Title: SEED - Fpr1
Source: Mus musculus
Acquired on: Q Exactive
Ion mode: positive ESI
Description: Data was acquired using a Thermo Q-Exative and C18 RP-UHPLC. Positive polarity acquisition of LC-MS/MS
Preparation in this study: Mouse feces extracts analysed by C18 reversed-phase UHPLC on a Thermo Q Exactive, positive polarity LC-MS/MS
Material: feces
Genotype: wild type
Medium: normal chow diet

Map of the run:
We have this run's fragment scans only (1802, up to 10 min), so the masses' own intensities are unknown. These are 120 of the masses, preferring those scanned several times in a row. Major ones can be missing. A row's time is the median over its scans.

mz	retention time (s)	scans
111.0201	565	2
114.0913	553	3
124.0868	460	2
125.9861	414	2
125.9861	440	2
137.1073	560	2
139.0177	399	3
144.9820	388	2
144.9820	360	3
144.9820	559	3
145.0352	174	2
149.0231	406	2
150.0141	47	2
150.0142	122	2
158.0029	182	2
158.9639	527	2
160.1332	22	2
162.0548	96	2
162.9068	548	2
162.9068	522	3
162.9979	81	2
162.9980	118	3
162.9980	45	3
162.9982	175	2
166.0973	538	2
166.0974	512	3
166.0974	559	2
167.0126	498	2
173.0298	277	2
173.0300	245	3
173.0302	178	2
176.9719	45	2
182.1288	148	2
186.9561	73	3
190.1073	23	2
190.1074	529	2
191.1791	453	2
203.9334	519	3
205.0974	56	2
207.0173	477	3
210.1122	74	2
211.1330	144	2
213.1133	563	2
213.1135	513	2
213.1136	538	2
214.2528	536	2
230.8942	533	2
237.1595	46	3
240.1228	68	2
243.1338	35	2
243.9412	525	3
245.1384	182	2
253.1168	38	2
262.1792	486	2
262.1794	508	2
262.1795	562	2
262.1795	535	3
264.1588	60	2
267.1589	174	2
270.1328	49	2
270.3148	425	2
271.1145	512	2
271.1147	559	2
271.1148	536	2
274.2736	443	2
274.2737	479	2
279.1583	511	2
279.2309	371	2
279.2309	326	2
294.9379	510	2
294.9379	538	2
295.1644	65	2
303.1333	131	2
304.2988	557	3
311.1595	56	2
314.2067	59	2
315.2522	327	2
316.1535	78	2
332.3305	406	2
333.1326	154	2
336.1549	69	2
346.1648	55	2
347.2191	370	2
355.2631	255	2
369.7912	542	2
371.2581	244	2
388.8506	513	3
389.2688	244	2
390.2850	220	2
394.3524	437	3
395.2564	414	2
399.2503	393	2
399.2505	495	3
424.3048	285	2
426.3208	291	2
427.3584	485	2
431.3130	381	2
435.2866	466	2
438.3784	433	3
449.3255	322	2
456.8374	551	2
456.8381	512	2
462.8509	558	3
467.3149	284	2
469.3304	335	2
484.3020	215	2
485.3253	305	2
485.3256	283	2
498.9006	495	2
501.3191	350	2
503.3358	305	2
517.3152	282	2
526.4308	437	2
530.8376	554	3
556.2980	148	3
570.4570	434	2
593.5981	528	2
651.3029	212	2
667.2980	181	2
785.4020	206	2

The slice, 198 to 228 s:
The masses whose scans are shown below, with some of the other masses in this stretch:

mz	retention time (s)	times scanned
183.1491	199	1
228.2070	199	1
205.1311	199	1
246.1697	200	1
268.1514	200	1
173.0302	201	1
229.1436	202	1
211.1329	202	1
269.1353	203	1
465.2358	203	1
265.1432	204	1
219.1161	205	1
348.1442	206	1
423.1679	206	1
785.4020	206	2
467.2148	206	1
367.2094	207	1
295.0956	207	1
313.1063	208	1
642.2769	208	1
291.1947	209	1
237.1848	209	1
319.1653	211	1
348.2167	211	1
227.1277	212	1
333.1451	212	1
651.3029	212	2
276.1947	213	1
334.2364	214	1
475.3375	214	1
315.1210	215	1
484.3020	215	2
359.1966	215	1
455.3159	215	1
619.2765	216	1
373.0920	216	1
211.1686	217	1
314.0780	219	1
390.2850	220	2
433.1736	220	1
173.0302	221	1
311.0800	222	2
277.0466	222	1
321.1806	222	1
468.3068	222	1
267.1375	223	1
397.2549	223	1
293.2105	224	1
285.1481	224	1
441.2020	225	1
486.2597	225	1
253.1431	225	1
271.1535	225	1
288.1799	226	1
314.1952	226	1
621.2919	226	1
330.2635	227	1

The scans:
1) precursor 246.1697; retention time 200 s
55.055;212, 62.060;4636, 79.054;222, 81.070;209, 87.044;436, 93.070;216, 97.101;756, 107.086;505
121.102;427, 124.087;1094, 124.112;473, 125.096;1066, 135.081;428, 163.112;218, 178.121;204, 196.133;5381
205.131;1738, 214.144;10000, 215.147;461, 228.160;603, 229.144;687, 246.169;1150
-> The ion is C12H24NO4+. Confidence 1.00.
Peaks: 62.060: C2H8NO+ (loss of C10H16O3) | 87.044: C4H7O2+ (loss of C8H17NO2) | 97.101: C7H13+ (loss of C5H11NO4) | 107.086: C8H11+ | 121.102: C9H13+ | 124.112: C8H14N+ (loss of C4H10O4) | 125.096: C8H13O+ (loss of C4H11NO3) | 135.081: C9H11O+ | 196.133: C11H18NO2+ | 214.144: C11H20NO3+ (loss of CH4O) | 228.160: C12H22NO3+ (loss of H2O) | 229.144: C12H21O4+ (loss of NH3) | 246.169: precursor

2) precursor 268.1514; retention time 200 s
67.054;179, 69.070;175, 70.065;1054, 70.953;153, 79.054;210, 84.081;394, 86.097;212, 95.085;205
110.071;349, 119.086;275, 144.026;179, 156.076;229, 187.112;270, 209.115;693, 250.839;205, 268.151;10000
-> Tentative composition C12H23NNaO4+. Another ion of the same compound would help confirm this. Confidence 0.90.
Peaks: 67.054: C5H7+ | 69.070: C5H9+ (loss of C7H14NNaO4) | 70.065: C4H8N+ (loss of C8H15NaO4) | 79.054: C6H7+ | 84.081: C5H10N+ (loss of C7H13NaO4) | 86.097: C5H12N+ (loss of C7H11NaO4) | 95.085: C7H11+ (loss of C5H12NNaO4) | 119.086: C9H11+ | 144.026: C3H7NNaO4+ (loss of C9H16) | 209.115: C10H18NaO3+ (loss of C2H5NO) | 268.151: precursor

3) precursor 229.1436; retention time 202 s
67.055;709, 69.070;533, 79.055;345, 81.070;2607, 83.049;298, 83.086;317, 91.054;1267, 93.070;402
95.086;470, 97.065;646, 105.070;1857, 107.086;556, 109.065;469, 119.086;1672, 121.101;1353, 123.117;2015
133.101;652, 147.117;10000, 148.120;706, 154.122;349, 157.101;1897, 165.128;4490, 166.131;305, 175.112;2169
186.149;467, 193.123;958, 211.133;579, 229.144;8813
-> FA 12:2;O2, C12H20O4, [M+H]+ (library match). (fatty acid).
Peaks: 67.055: C5H7+ (loss of C7H14O4) | 69.070: C5H9+ (loss of C7H12O4) | 79.055: C6H7+ (loss of C6H14O4) | 81.070: C6H9+ (loss of C6H12O4) | 83.049: C5H7O+ (loss of C7H14O3) | 83.086: C6H11+ (loss of C6H10O4) | 91.054: C7H7+ | 93.070: C7H9+ (loss of C5H12O4) | 95.086: C7H11+ (loss of C5H10O4) | 97.065: C6H9O+ (loss of C6H12O3) | 105.070: C8H9+ | 107.086: C8H11+ (loss of C4H10O4) | 109.065: C7H9O+ (loss of C5H12O3) | 119.086: C9H11+ | 121.101: C9H13+ (loss of C3H8O4) | 123.117: C9H15+ (loss of C3H6O4) | 133.101: C10H13+ | 147.117: C11H15+ | 157.101: C12H13+ | 165.128: C11H17O+ (loss of CH2O2 + H2O) | 175.112: C12H15O+ (loss of 3 H2O) | 193.123: C12H17O2+ (loss of 2 H2O) | 229.144: precursor

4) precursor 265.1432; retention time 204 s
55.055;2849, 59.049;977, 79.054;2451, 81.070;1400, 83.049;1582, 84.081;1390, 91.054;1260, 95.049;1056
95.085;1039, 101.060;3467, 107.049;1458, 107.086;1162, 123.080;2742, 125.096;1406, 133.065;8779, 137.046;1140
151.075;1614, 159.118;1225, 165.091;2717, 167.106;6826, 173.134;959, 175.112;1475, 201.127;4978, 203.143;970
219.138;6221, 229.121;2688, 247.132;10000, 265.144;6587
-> Formula only (level 4): ion C15H21O4+; adduct uncertain.
Peaks: 55.055: C4H7+ | 59.049: C3H7O+ | 79.054: C6H7+ (loss of C9H14O4) | 81.070: C6H9+ (loss of C9H12O4) | 83.049: C5H7O+ (loss of C10H14O3) | 91.054: C7H7+ (loss of C8H14O4) | 95.049: C6H7O+ (loss of C9H14O3) | 95.085: C7H11+ (loss of C8H10O4) | 101.060: C5H9O2+ (loss of C10H12O2) | 107.049: C7H7O+ (loss of C8H14O3) | 107.086: C8H11+ (loss of C7H10O4) | 123.080: C8H11O+ (loss of C7H10O3) | 125.096: C8H13O+ (loss of C7H8O3) | 133.065: C9H9O+ (loss of C6H12O3) | 151.075: C9H11O2+ (loss of C6H10O2) | 159.118: C12H15+ (loss of C3H6O4) | 165.091: C10H13O2+ (loss of C5H8O2) | 167.106: C10H15O2+ (loss of C5H6O2) | 175.112: C12H15O+ (loss of C3H6O3) | 201.127: C14H17O+ (loss of CH2O2 + H2O) | 203.143: C14H19O+ (loss of CH2O3) | 219.138: C14H19O2+ (loss of CH2O2) | 229.121: C15H17O2+ (loss of 2 H2O) | 247.132: C15H19O3+ (loss of H2O) | 265.144: precursor

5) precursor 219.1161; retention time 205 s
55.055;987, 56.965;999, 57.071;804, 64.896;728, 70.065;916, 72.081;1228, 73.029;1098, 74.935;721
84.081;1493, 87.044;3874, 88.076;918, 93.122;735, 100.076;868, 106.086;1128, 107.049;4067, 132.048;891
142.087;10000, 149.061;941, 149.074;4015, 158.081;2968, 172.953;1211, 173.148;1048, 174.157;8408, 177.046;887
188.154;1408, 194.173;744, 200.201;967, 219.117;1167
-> Likely formula C9H18N2O2S ([M+H]+, ion C9H19N2O2S+). Confidence 0.91. Class: Carboxylic acids and derivatives. This scan alone may not settle the call.
Peaks: 55.055: C4H7+ (loss of C5H12N2O2S) | 57.071: C4H9+ (loss of C5H10N2O2S) | 70.065: C4H8N+ (loss of C5H11NO2S) | 72.081: C4H10N+ (loss of C5H9NO2S) | 73.029: C3H5O2+ (loss of C6H14N2S) | 84.081: C5H10N+ (loss of C4H9NO2S) | 87.044: C4H7O2+ (loss of C5H12N2S) | 88.076: C4H10NO+ (loss of C5H9NOS) | 100.076: C5H10NO+ (loss of C4H9NOS) | 106.086: C4H12NO2+ (loss of C5H7NS) | 107.049: C7H7O+ | 132.048: C5H10NOS+ (loss of C4H9NO) | 142.087: C7H12NO2+ (loss of C2H7NS) | 149.074: C5H13N2OS+ (loss of C4H6O) | 219.117: precursor
Chance of each structure for C9H18N2O2S [M+H]+: 0.14 CC(C)C(=O)NCCC(=O)NCCS (in silico) | 0.07 N-[3-oxo-3-(2-sulfanylethylamino)propyl]butanamide, CCCC(=O)NCCC(=O)NCCS | 0.79 something else

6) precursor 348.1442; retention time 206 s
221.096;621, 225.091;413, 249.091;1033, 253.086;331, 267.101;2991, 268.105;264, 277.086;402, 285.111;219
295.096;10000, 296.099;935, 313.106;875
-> The ion is C18H22NO6+. Confidence 0.99.
Peaks: 221.096: C16H13O+ | 225.091: C15H13O2+ (loss of C3H9NO4) | 249.091: C17H13O2+ | 267.101: C17H15O3+ | 277.086: C18H13O3+ | 295.096: C18H15O4+ (loss of 2 H2O + NH3) | 313.106: C18H17O5+ (loss of H2O + NH3)

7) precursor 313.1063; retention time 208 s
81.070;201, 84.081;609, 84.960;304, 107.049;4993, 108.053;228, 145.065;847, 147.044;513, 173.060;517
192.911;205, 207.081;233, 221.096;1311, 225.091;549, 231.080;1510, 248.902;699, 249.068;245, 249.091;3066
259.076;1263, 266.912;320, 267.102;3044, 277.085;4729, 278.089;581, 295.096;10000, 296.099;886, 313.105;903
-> The ion is C18H17O5+. Confidence 1.00.
Peaks: 107.049: C7H7O+ | 145.065: C10H9O+ (loss of C8H8O4) | 147.044: C9H7O2+ (loss of C9H10O3) | 173.060: C11H9O2+ (loss of C7H8O3) | 221.096: C16H13O+ (loss of C2H4O4) | 225.091: C15H13O2+ (loss of C3H4O3) | 231.080: C17H11O+ | 249.091: C17H13O2+ (loss of CH2O2 + H2O) | 259.076: C18H11O2+ (loss of 3 H2O) | 267.102: C17H15O3+ (loss of CH2O2) | 277.085: C18H13O3+ (loss of 2 H2O) | 295.096: C18H15O4+ (loss of H2O) | 313.105: precursor

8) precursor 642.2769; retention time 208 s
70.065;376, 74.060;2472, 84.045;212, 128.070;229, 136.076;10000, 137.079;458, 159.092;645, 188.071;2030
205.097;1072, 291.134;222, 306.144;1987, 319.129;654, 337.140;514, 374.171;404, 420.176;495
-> Likely formula C31H39N5O10 ([M+H]+, ion C31H40N5O10+). Confidence 0.98. Class: Carboxylic acids and derivatives.
Peaks: 74.060: C3H8NO+ | 136.076: C8H10NO+ | 159.092: C10H11N2+ | 188.071: C11H10NO2+ | 205.097: C11H13N2O2+ | 306.144: C15H20N3O4+ | 319.129: C16H19N2O5+ | 337.140: C16H21N2O6+ | 374.171: C19H24N3O5+ | 420.176: C20H26N3O7+
Chance of each structure for C31H39N5O10 [M+H]+: 0.21 CC(O)C(=O)NC(C(=O)NC(Cc1ccc(O)cc1)C(=O)NC(C(=O)NC(Cc1c[nH]c2ccccc12)C(=O)O)C(C)O)C(C)O (in silico) | 0.79 something else

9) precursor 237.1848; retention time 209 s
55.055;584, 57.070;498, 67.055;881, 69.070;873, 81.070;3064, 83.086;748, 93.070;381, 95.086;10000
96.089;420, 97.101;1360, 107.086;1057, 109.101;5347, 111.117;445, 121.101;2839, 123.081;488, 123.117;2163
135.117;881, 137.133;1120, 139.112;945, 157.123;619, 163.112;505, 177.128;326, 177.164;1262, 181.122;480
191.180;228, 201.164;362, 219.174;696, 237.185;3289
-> Likely formula C15H24O2 ([M+H]+, ion C15H25O2+). Confidence 0.87.
Peaks: 55.055: C4H7+ (loss of C11H18O2) | 57.070: C4H9+ (loss of C11H16O2) | 67.055: C5H7+ (loss of C10H18O2) | 69.070: C5H9+ (loss of C10H16O2) | 81.070: C6H9+ (loss of C9H16O2) | 83.086: C6H11+ (loss of C9H14O2) | 95.086: C7H11+ (loss of C8H14O2) | 97.101: C7H13+ (loss of C8H12O2) | 107.086: C8H11+ (loss of C7H14O2) | 109.101: C8H13+ (loss of C7H12O2) | 111.117: C8H15+ (loss of C7H10O2) | 121.101: C9H13+ (loss of C6H12O2) | 123.081: C8H11O+ (loss of C7H14O) | 123.117: C9H15+ (loss of C6H10O2) | 135.117: C10H15+ (loss of C5H10O2) | 137.133: C10H17+ (loss of C5H8O2) | 139.112: C9H15O+ (loss of C6H10O) | 157.123: C9H17O2+ (loss of C6H8) | 163.112: C11H15O+ (loss of C4H10O) | 177.164: C13H21+ (loss of C2H4O2) | 181.122: C11H17O2+ (loss of C4H8) | 219.174: C15H23O+ (loss of H2O) | 237.185: precursor

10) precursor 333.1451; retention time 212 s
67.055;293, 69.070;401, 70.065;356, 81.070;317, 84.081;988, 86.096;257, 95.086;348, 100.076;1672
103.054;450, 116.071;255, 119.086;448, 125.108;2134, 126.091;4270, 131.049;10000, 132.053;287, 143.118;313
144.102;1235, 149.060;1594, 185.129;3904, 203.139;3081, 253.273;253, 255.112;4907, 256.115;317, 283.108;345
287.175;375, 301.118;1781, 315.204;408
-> Likely formula C17H20N2O5 ([M+H]+, ion C17H21N2O5+). Confidence 0.90.
Peaks: 69.070: C5H9+ | 84.081: C5H10N+ | 100.076: C5H10NO+ | 103.054: C8H7+ | 119.086: C9H11+ | 125.108: C7H13N2+ | 126.091: C7H12NO+ | 131.049: C9H7O+ | 144.102: C7H14NO2+ (loss of C10H7NO3) | 149.060: C9H9O2+ (loss of C8H12N2O3) | 185.129: C9H17N2O2+ (loss of C8H4O3) | 255.112: C15H15N2O2+ (loss of C2H6O3) | 301.118: C16H17N2O4+ (loss of CH4O)

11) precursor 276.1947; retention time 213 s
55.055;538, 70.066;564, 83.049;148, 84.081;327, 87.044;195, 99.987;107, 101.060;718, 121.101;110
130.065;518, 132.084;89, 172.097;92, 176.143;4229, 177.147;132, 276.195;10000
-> The ion is C17H26NO2+. Confidence 0.99.
Peaks: 55.055: C4H7+ | 70.066: C4H8N+ | 84.081: C5H10N+ (loss of C12H16O2) | 87.044: C4H7O2+ (loss of C13H19N) | 101.060: C5H9O2+ (loss of C12H17N) | 130.065: C9H8N+ (loss of C8H18O2) | 176.143: C12H18N+ (loss of C5H8O2) | 276.195: precursor

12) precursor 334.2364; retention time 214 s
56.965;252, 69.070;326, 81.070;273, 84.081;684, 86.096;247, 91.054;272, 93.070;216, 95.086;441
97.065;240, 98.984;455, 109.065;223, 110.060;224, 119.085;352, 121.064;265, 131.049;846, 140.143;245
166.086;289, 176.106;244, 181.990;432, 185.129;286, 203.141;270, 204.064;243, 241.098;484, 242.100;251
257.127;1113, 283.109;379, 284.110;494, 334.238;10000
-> Tentative composition C20H32NO3+. Confidence 0.66.
Peaks: 69.070: C5H9+ | 81.070: C6H9+ | 84.081: C5H10N+ | 86.096: C5H12N+ | 91.054: C7H7+ | 93.070: C7H9+ | 95.086: C7H11+ | 97.065: C6H9O+ | 109.065: C7H9O+ | 110.060: C6H8NO+ | 119.085: C9H11+ | 121.064: C8H9O+ | 131.049: C9H7O+ | 140.143: C9H18N+ (loss of C11H14O3) | 166.086: C9H12NO2+ (loss of C11H20O) | 334.238: precursor

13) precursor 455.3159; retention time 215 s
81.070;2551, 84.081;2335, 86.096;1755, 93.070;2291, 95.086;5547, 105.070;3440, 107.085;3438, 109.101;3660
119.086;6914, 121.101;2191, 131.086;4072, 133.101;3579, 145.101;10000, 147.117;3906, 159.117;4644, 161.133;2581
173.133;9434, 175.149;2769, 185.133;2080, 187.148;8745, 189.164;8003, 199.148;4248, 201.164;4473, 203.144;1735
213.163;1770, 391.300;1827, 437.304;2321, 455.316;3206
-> Neutral losses: CH2O2 + H2O to 391.300. Fragments with one fitting formula: 173.133 C13H17+, 161.133 C12H17+, 159.117 C12H15+, 147.117 C11H15+, 145.101 C11H13+, 133.101 C10H13+, 131.086 C10H11+, 121.101 C9H13+, 119.086 C9H11+, 109.101 C8H13+, 107.085 C8H11+, 105.070 C8H9+, 95.086 C7H11+, 93.070 C7H9+, 86.096 C5H12N+, 84.081 C5H10N+, 81.070 C6H9+. Candidate ion formulas, none certain: C30H39N4+, score 0.15. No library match.

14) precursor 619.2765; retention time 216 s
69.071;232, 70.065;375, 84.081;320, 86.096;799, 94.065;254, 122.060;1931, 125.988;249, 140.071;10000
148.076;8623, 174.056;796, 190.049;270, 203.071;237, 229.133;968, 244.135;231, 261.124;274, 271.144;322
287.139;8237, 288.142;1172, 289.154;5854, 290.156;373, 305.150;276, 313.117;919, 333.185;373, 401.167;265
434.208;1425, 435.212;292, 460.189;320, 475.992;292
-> Likely formula C33H38N4O8 ([M+H]+, ion C33H39N4O8+). Confidence 0.91. Class: Tetrapyrroles and derivatives.
Peaks: 86.096: C5H12N+ | 122.060: C7H8NO+ | 140.071: C7H10NO2+ | 148.076: C9H10NO+ | 174.056: C10H8NO2+ | 229.133: C14H17N2O+ | 287.139: C16H19N2O3+ | 289.154: C16H21N2O3+ | 313.117: C17H17N2O4+ | 434.208: C25H28N3O4+ (loss of C8H11NO4)
Chance of each structure for C33H38N4O8 [M+H]+: 0.19 C=CC1=C(C)C(Cc2[nH]c(C3c4[nH]c(CC5NC(=O)C(C)=C5CCO)c(C)c4C(=O)C3C(=O)O)c(CCC(=O)O)c2C)NC1=O (in silico) | 0.81 something else

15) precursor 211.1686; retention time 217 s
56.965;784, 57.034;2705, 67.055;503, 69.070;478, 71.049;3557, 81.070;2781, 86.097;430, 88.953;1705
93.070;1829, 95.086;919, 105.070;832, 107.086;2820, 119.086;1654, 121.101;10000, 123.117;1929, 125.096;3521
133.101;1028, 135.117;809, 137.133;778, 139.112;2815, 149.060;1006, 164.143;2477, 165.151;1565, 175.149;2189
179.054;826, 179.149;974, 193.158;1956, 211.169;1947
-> The ion is C13H23O2+. Confidence 1.00.
Peaks: 57.034: C3H5O+ (loss of C10H18O) | 67.055: C5H7+ (loss of C8H16O2) | 69.070: C5H9+ (loss of C8H14O2) | 71.049: C4H7O+ (loss of C9H16O) | 81.070: C6H9+ (loss of C7H14O2) | 93.070: C7H9+ (loss of C6H14O2) | 95.086: C7H11+ (loss of C6H12O2) | 105.070: C8H9+ | 107.086: C8H11+ (loss of C5H12O2) | 121.101: C9H13+ (loss of C4H10O2) | 123.117: C9H15+ (loss of C4H8O2) | 125.096: C8H13O+ (loss of C5H10O) | 133.101: C10H13+ | 135.117: C10H15+ (loss of C3H8O2) | 137.133: C10H17+ (loss of C3H6O2) | 139.112: C9H15O+ (loss of C4H8O) | 175.149: C13H19+ (loss of 2 H2O) | 193.158: C13H21O+ (loss of H2O) | 211.169: precursor

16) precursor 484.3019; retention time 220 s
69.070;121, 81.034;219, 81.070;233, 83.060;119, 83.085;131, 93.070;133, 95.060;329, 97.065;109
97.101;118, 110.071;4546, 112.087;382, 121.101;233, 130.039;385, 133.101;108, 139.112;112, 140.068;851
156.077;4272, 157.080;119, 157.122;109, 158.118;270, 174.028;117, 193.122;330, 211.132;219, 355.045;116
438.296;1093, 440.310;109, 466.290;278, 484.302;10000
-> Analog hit: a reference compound | CCCCCCCCCCCC(=O)NC(Cc1c[nH]cn1)C(=O)O | [M+H]+ | delta +146.0579 | +C6H10O4. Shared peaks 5, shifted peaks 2. Ion C24H42N3O7+, neutral C24H41N3O7. The scaffold is a hypothesis.
Peaks: 81.070: C6H9+ | 83.060: C4H7N2+ | 95.060: C5H7N2+ | 110.071: C5H8N3+ | 112.087: C5H10N3+ | 156.077: C6H10N3O2+ | 438.296: C23H40N3O5+ (loss of CH2O2) | 466.290: C24H40N3O6+ (loss of H2O) | 484.302: precursor

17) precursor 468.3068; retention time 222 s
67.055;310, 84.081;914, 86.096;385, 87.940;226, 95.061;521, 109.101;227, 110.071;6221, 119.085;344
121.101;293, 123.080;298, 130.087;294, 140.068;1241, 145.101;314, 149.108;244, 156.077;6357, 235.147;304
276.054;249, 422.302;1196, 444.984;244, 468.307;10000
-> Likely formula C24H41N3O6 ([M+H]+, ion C24H42N3O6+). Confidence 0.92. Class: Carboxylic acids and derivatives.
Peaks: 67.055: C5H7+ | 84.081: C5H10N+ | 86.096: C5H12N+ | 95.061: C5H7N2+ | 110.071: C5H8N3+ | 119.085: C9H11+ | 121.101: C9H13+ | 123.080: C8H11O+ | 130.087: C6H12NO2+ | 145.101: C11H13+ | 156.077: C6H10N3O2+ | 422.302: C23H40N3O4+ (loss of CH2O2) | 468.307: precursor

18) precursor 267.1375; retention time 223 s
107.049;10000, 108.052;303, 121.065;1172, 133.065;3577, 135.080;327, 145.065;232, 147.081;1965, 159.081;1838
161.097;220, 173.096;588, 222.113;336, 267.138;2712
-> The ion is C18H19O2+. Confidence 1.00.
Peaks: 107.049: C7H7O+ (loss of C11H12O) | 121.065: C8H9O+ (loss of C10H10O) | 133.065: C9H9O+ (loss of C9H10O) | 147.081: C10H11O+ (loss of C8H8O) | 159.081: C11H11O+ (loss of C7H8O) | 173.096: C12H13O+ (loss of C6H6O) | 267.138: precursor

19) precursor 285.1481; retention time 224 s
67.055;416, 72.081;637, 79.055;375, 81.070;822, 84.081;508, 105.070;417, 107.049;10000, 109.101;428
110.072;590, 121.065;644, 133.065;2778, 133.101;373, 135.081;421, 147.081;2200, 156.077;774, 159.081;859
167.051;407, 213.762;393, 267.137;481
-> The ion is C18H21O3+. Confidence 1.00.
Peaks: 67.055: C5H7+ | 81.070: C6H9+ | 105.070: C8H9+ (loss of C10H12O3) | 107.049: C7H7O+ (loss of C11H14O2) | 109.101: C8H13+ (loss of C10H8O3) | 121.065: C8H9O+ (loss of C10H12O2) | 133.065: C9H9O+ (loss of C9H12O2) | 135.081: C9H11O+ (loss of C9H10O2) | 147.081: C10H11O+ (loss of C8H10O2) | 159.081: C11H11O+ (loss of C7H10O2) | 267.137: C18H19O2+ (loss of H2O)

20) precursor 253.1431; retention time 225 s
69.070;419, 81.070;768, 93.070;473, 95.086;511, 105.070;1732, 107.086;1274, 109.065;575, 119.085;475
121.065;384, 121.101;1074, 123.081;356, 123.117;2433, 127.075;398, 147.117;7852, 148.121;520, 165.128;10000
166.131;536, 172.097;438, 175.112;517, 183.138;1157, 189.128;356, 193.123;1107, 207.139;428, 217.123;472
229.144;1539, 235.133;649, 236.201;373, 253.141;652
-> The ion is C14H21O4+. Confidence 0.99.
Peaks: 69.070: C5H9+ (loss of C9H12O4) | 81.070: C6H9+ (loss of C8H12O4) | 93.070: C7H9+ (loss of C7H12O4) | 95.086: C7H11+ (loss of C7H10O4) | 105.070: C8H9+ (loss of C6H12O4) | 107.086: C8H11+ (loss of C6H10O4) | 109.065: C7H9O+ (loss of C7H12O3) | 119.085: C9H11+ (loss of C5H10O4) | 121.101: C9H13+ (loss of C5H8O4) | 123.117: C9H15+ (loss of C5H6O4) | 147.117: C11H15+ (loss of C3H6O4) | 165.128: C11H17O+ (loss of C3H4O3) | 175.112: C12H15O+ (loss of C2H6O3) | 183.138: C11H19O2+ (loss of C3H2O2) | 193.123: C12H17O2+ (loss of C2H4O2) | 207.139: C13H19O2+ (loss of CH2O2) | 217.123: C14H17O2+ (loss of 2 H2O) | 235.133: C14H19O3+ (loss of H2O) | 253.141: precursor

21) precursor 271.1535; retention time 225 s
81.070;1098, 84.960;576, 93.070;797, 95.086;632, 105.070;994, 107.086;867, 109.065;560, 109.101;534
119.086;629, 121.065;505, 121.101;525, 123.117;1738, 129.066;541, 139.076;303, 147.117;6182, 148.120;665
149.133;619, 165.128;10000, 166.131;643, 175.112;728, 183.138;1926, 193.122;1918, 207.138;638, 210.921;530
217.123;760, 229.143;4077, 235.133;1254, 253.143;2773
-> The ion is C14H23O5+. Confidence 1.00.
Peaks: 81.070: C6H9+ (loss of C8H14O5) | 93.070: C7H9+ (loss of C7H14O5) | 95.086: C7H11+ (loss of C7H12O5) | 105.070: C8H9+ (loss of C6H14O5) | 107.086: C8H11+ (loss of C6H12O5) | 109.065: C7H9O+ (loss of C7H14O4) | 109.101: C8H13+ (loss of C6H10O5) | 119.086: C9H11+ (loss of C5H12O5) | 121.065: C8H9O+ (loss of C6H14O4) | 121.101: C9H13+ (loss of C5H10O5) | 123.117: C9H15+ (loss of C5H8O5) | 147.117: C11H15+ (loss of C3H8O5) | 149.133: C11H17+ (loss of C3H6O5) | 165.128: C11H17O+ (loss of C3H6O4) | 175.112: C12H15O+ | 183.138: C11H19O2+ (loss of C3H4O3) | 193.122: C12H17O2+ (loss of C2H6O3) | 207.138: C13H19O2+ (loss of CH2O2 + H2O) | 217.123: C14H17O2+ (loss of 3 H2O) | 229.143: C12H21O4+ (loss of C2H2O) | 235.133: C14H19O3+ (loss of 2 H2O) | 253.143: C14H21O4+ (loss of H2O)

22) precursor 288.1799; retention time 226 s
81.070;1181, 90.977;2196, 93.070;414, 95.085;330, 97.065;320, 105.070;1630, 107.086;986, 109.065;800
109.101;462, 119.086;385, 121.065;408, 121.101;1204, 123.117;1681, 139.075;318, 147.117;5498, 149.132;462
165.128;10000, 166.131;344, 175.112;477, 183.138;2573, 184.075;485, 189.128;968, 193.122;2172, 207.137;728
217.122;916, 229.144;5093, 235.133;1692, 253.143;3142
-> Likely formula C14H22O5 ([M+NH4]+, ion C14H26NO5+). Confidence 0.99.
Peaks: 81.070: C6H9+ | 93.070: C7H9+ (loss of C7H17NO5) | 105.070: C8H9+ | 107.086: C8H11+ (loss of C6H15NO5) | 109.065: C7H9O+ (loss of C7H17NO4) | 109.101: C8H13+ (loss of C6H13NO5) | 121.065: C8H9O+ | 121.101: C9H13+ (loss of C5H13NO5) | 123.117: C9H15+ (loss of C5H11NO5) | 147.117: C11H15+ | 149.132: C11H17+ (loss of C3H9NO5) | 165.128: C11H17O+ (loss of C3H9NO4) | 175.112: C12H15O+ | 183.138: C11H19O2+ (loss of C3H7NO3) | 189.128: C13H17O+ | 193.122: C12H17O2+ | 207.137: C13H19O2+ | 217.122: C14H17O2+ | 229.144: C12H21O4+ (loss of C2H5NO) | 235.133: C14H19O3+ (loss of 2 H2O + NH3) | 253.143: C14H21O4+ (loss of H2O + NH3)

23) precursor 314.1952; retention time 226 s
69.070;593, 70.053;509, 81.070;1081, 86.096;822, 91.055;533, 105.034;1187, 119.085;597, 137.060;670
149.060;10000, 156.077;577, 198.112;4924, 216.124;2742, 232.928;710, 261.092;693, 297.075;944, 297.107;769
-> The ion is C16H28NO5+. This scan alone may not settle the call. Confidence 0.94.
Peaks: 69.070: C5H9+ | 81.070: C6H9+ | 86.096: C5H12N+ | 91.055: C7H7+ | 105.034: C7H5O+ | 119.085: C9H11+ (loss of C7H17NO5) | 137.060: C8H9O2+ (loss of C8H19NO3) | 149.060: C9H9O2+ | 198.112: C10H16NO3+ (loss of C6H12O2) | 216.124: C10H18NO4+ (loss of C6H10O)

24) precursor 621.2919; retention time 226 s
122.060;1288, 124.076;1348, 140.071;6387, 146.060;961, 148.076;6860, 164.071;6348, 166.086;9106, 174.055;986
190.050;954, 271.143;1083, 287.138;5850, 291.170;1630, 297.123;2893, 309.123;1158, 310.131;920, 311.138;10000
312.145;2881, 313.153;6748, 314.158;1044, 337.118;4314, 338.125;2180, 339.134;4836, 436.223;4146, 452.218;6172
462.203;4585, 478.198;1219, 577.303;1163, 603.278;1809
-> Likely formula C33H40N4O8 ([M+H]+, ion C33H41N4O8+). Confidence 0.98. Class: Tetrapyrroles and derivatives.
Peaks: 122.060: C7H8NO+ | 124.076: C7H10NO+ | 140.071: C7H10NO2+ | 146.060: C9H8NO+ | 148.076: C9H10NO+ | 164.071: C9H10NO2+ | 166.086: C9H12NO2+ | 174.055: C10H8NO2+ | 190.050: C10H8NO3+ | 271.143: C16H19N2O2+ | 287.138: C16H19N2O3+ | 291.170: C16H23N2O3+ | 297.123: C17H17N2O3+ | 309.123: C18H17N2O3+ | 311.138: C18H19N2O3+ | 312.145: C15H22NO6+ | 313.153: C18H21N2O3+ | 337.118: C19H17N2O4+ | 338.125: C19H18N2O4+• | 339.134: C19H19N2O4+ | 436.223: C25H30N3O4+ (loss of C8H11NO4) | 452.218: C25H30N3O5+ (loss of C8H11NO3) | 462.203: C26H28N3O5+ (loss of C7H13NO3) | 478.198: C26H28N3O6+ (loss of C7H13NO2) | 577.303: C32H41N4O6+ (loss of CO2)

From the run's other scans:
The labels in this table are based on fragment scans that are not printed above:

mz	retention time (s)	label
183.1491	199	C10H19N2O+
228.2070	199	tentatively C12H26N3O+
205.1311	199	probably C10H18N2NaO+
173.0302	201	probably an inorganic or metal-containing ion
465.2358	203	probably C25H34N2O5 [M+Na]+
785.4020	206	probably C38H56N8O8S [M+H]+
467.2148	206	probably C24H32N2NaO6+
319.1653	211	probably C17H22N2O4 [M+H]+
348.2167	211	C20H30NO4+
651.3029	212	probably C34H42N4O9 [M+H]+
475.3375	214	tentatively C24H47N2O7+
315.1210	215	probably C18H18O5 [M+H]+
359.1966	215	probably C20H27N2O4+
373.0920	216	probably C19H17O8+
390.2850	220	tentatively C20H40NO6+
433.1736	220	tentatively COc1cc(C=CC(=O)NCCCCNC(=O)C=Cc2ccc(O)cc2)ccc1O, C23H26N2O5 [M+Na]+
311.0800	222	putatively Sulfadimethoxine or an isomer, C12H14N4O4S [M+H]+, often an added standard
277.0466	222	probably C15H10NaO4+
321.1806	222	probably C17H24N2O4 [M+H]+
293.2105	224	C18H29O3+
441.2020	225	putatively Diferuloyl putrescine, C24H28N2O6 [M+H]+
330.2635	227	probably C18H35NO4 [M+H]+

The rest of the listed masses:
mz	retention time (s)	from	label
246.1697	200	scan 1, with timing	probably [M+NH4]+ of the molecule that gives 229.1436 (putatively FA 12:2;O2)
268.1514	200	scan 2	tentatively C12H23NNaO4+
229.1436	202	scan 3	putatively FA 12:2;O2, C12H20O4 [M+H]+
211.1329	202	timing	probably [M+H-H2O]+ of the molecule that gives 229.1436 (putatively FA 12:2;O2)
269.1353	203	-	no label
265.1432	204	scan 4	C15H21O4+
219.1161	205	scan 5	probably C9H18N2O2S [M+H]+
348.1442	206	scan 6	C18H22NO6+
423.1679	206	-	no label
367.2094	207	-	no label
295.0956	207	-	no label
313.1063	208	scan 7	C18H17O5+
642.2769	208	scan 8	probably C31H39N5O10 [M+H]+
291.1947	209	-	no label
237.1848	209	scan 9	probably C15H24O2 [M+H]+
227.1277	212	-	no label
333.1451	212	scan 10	probably C17H20N2O5 [M+H]+
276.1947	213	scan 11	C17H26NO2+
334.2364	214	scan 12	tentatively C20H32NO3+
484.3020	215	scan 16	probably C24H41N3O7 [M+H]+
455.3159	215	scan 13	no label
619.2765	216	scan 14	probably C33H38N4O8 [M+H]+
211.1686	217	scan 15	C13H23O2+
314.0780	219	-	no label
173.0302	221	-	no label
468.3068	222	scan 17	probably C24H41N3O6 [M+H]+
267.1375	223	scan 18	C18H19O2+
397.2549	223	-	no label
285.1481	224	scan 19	C18H21O3+
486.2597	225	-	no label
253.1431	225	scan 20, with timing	probably [M+H-H2O]+ of the molecule that gives 288.1799 (C14H22O5)
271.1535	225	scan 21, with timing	probably [M+H]+ of the molecule that gives 288.1799 (C14H22O5)
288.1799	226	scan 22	probably C14H22O5 [M+NH4]+
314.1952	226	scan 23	probably C16H28NO5+
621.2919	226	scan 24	probably C33H40N4O8 [M+H]+

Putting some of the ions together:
- At 202 s, 3 masses probably come from one molecule, putatively FA 12:2;O2 (C12H20O4): 229.1436 [M+H]+, 246.1697 [M+NH4]+ and 211.1329 [M+H-H2O]+.
- At 226 s, 3 masses probably come from one molecule, C14H22O5: 288.1799 [M+NH4]+, 271.1535 [M+H]+ and 253.1431 [M+H-H2O]+.